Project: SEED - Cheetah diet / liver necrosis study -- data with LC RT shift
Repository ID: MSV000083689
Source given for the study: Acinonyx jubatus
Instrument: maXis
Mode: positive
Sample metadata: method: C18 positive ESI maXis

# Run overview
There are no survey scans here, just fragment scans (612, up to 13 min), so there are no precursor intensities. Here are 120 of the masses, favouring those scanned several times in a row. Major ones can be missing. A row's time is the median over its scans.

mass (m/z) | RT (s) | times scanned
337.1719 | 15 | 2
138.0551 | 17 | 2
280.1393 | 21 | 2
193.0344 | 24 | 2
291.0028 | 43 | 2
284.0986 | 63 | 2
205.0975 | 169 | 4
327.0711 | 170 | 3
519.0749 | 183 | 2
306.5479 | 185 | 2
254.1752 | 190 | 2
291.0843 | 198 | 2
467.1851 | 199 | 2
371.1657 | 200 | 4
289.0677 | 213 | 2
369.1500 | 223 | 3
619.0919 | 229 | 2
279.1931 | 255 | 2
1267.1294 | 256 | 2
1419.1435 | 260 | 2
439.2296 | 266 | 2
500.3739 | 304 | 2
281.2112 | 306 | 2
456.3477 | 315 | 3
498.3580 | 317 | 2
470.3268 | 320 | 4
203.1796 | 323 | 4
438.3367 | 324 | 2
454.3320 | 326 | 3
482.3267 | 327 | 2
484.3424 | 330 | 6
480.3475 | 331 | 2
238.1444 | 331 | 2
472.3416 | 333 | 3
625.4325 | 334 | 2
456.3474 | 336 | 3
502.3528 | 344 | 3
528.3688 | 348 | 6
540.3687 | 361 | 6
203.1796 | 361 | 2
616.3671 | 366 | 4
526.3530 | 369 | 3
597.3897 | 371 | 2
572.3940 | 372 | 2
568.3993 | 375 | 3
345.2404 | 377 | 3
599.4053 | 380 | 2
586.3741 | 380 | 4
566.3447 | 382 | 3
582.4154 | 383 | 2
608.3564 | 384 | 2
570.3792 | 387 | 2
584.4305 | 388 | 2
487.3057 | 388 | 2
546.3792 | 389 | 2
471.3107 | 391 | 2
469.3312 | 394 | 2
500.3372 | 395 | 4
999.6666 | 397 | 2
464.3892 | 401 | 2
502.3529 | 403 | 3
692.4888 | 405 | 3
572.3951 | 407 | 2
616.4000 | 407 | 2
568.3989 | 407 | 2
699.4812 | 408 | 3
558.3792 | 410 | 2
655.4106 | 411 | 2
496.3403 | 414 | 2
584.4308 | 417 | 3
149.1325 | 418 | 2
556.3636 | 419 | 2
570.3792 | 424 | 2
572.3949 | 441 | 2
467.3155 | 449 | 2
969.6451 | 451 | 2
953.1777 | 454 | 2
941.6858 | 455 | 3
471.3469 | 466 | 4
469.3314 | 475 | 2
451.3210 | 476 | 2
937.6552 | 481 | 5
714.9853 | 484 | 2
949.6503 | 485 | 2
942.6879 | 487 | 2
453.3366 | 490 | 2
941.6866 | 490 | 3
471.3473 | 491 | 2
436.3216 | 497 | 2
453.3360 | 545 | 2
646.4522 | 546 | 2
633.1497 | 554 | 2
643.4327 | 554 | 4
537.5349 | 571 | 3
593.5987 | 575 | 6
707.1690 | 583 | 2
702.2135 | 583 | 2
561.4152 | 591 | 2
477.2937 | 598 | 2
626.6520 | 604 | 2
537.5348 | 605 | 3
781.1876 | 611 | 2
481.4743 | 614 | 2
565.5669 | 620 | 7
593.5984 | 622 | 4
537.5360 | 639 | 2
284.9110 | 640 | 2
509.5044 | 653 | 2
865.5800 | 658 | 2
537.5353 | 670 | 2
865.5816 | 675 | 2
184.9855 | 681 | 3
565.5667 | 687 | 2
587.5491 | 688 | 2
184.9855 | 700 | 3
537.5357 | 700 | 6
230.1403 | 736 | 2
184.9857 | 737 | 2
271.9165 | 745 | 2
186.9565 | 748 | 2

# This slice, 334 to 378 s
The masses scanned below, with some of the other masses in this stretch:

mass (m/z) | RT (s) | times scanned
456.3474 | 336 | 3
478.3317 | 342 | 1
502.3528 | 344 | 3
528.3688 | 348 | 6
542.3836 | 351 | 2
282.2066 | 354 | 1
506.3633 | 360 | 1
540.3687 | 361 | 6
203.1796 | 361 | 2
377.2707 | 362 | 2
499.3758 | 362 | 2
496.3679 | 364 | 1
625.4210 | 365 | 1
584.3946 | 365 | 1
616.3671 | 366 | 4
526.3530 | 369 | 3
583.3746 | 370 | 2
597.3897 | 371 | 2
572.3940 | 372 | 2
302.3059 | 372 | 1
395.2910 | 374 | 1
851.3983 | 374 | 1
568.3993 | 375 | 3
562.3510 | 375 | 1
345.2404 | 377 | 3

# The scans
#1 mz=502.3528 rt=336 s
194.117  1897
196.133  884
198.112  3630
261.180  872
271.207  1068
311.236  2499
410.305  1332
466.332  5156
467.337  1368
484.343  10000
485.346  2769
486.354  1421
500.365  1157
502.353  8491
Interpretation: Likely formula C30H47NO5 ([M+H]+, ion C30H48NO5+).

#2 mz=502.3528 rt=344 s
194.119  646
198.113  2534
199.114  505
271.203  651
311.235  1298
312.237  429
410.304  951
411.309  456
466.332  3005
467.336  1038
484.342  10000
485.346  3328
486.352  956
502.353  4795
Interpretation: Likely formula C30H47NO5 ([M+H]+, ion C30H48NO5+).

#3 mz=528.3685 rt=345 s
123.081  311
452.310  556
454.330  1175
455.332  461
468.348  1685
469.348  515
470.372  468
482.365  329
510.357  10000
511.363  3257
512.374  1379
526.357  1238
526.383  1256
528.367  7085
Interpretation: Likely formula C32H49NO5 ([M+H]+, ion C32H50NO5+). A better scan would help confirm this.

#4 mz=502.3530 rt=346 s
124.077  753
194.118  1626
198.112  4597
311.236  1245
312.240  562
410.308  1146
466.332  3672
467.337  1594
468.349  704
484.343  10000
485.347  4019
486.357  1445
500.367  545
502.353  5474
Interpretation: Likely formula C30H47NO5 ([M+H]+, ion C30H48NO5+).

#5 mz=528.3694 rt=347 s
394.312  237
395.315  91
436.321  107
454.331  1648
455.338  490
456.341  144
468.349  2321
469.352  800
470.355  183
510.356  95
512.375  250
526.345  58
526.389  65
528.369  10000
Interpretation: Likely formula C32H49NO5 ([M+H]+, ion C32H50NO5+). Class: Steroids and steroid derivatives.

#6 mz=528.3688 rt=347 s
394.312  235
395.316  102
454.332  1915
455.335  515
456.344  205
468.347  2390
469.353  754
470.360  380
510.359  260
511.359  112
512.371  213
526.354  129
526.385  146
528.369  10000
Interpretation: Likely formula C32H49NO5 ([M+H]+, ion C32H50NO5+). Class: Steroids and steroid derivatives.

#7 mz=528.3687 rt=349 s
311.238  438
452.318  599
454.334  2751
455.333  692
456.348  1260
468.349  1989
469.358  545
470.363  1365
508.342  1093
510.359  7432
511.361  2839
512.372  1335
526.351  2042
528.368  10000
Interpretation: Likely formula C32H49NO5 ([M+H]+, ion C32H50NO5+). A better scan would help confirm this.

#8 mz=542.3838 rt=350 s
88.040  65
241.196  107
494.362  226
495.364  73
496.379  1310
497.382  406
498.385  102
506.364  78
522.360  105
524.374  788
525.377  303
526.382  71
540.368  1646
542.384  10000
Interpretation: Best ion formula, uncertain: C33H52NO5+.

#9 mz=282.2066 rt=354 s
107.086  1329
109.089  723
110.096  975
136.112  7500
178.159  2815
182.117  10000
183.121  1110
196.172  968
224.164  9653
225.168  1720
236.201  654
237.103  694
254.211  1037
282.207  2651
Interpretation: Likely formula C16H27NO3 ([M+H]+, ion C16H28NO3+).

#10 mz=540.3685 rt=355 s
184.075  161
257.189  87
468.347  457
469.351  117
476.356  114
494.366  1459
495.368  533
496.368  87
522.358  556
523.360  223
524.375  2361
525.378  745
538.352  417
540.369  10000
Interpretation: Best ion formula, uncertain: C33H50NO5+.

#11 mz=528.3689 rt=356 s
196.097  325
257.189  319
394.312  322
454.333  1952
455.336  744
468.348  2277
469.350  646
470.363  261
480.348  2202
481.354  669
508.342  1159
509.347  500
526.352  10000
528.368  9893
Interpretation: Ion formula C32H50NO5+; adduct and structure open.

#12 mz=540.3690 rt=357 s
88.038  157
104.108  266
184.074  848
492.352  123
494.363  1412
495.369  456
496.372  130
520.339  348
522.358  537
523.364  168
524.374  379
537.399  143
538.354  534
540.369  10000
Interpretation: Losses from the precursor: H2O to 522.358, CH2O2 to 494.363. Low-mass fragments fit 104.108 C5H14NO+.

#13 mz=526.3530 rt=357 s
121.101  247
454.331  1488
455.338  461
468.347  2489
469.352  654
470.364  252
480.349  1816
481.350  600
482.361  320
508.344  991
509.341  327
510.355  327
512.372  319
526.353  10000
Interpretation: Best ion formula, uncertain: C32H48NO5+.

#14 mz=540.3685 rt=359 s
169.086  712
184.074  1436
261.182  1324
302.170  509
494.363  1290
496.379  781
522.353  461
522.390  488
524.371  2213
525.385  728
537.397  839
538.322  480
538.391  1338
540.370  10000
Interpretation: Losses from the precursor: CO2 to 496.379, CH2O2 to 494.363.

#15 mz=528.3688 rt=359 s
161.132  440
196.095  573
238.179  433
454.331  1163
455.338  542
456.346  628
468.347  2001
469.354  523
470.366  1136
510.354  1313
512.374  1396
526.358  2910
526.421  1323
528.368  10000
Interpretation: Best ion formula, uncertain: C32H50NO5+.

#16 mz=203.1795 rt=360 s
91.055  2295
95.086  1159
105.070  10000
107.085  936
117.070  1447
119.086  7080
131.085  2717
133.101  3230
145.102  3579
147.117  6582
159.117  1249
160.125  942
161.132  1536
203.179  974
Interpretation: Ion formula C15H23+; adduct and structure open.

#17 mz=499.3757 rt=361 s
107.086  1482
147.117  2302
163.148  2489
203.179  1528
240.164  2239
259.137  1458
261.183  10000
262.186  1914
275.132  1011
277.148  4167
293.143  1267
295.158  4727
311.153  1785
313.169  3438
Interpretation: Ion formula C30H52NaO4+; adduct and structure open. Much of the strong signal is not assigned to this ion.

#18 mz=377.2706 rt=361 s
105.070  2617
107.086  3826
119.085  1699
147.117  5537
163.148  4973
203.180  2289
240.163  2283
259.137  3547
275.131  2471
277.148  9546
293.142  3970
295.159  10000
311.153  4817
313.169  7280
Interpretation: Low-mass fragments fit 163.148 C12H19+, 147.117 C11H15+, 119.085 C9H11+, 107.086 C8H11+, 105.070 C8H9+.

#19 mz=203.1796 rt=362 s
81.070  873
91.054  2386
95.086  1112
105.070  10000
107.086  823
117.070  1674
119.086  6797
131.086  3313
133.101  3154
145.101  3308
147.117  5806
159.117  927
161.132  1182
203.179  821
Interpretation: Ion formula C15H23+; adduct and structure open.

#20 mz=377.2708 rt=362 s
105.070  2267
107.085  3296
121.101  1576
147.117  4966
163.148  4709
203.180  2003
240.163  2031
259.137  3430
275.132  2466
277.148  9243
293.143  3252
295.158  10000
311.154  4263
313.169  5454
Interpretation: Low-mass fragments fit 163.148 C12H19+, 147.117 C11H15+, 121.101 C9H13+, 107.085 C8H11+, 105.070 C8H9+.

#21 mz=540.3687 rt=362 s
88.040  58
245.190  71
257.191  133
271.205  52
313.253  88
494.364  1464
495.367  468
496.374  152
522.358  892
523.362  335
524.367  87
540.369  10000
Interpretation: Likely formula C33H49NO5 ([M+H]+, ion C33H50NO5+).

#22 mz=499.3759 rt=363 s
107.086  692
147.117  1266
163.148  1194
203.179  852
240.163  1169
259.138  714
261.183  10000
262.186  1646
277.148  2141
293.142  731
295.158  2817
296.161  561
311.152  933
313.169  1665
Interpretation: Ion formula C30H52NaO4+; adduct and structure open.

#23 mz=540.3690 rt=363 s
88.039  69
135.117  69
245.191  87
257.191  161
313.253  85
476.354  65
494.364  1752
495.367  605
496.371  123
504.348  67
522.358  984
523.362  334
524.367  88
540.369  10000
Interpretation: Likely formula C33H49NO5 ([M+H]+, ion C33H50NO5+).

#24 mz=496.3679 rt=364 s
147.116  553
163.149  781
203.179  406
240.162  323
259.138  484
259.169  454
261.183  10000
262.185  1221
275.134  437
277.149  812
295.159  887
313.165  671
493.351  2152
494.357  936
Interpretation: Low-mass fragments fit 163.149 C12H19+, 147.116 C11H15+.

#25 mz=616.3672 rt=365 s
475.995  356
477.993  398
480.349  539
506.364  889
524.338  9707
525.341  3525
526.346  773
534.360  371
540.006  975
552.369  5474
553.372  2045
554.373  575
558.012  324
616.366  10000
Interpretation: Ranked ion formulas (unconfirmed): C35H54NO6S+, score 0.12.

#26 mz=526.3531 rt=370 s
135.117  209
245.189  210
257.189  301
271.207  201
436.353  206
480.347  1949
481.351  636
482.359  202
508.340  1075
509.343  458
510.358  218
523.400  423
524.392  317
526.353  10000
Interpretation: Losses from the precursor: CH2O2 to 480.347. Low-mass fragments fit 135.117 C10H15+.

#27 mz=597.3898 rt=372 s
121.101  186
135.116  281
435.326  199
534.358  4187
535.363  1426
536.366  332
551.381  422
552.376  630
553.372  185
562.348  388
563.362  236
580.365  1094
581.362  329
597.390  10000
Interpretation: Best ion formula, uncertain: C35H53N2O6+.

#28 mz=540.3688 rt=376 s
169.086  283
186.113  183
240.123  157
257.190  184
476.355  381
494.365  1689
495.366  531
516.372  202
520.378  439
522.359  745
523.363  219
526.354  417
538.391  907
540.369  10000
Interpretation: Likely formula C33H49NO5 ([M+H]+, ion C33H50NO5+).

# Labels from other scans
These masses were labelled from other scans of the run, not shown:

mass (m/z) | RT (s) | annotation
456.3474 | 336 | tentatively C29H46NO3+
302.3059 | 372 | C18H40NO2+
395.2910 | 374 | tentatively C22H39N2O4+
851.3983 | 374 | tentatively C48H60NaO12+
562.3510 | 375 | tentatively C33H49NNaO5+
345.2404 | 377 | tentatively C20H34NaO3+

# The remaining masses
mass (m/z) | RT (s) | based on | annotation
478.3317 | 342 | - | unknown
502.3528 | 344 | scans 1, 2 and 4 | probably C30H47NO5 [M+H]+
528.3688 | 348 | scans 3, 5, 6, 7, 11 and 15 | probably C32H49NO5 [M+H]+
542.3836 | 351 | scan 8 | tentatively C33H52NO5+
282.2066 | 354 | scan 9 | probably C16H27NO3 [M+H]+
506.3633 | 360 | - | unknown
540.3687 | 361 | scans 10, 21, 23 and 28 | probably C33H49NO5 [M+H]+
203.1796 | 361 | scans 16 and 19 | C15H23+
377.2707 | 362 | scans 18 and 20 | unknown
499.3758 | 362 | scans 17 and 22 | probably C30H52NaO4+ (the spectrum may be mixed)
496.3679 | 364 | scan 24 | unknown
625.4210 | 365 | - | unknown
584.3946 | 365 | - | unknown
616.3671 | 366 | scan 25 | unknown
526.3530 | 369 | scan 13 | tentatively C32H48NO5+
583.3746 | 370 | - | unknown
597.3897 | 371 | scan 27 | tentatively C35H53N2O6+
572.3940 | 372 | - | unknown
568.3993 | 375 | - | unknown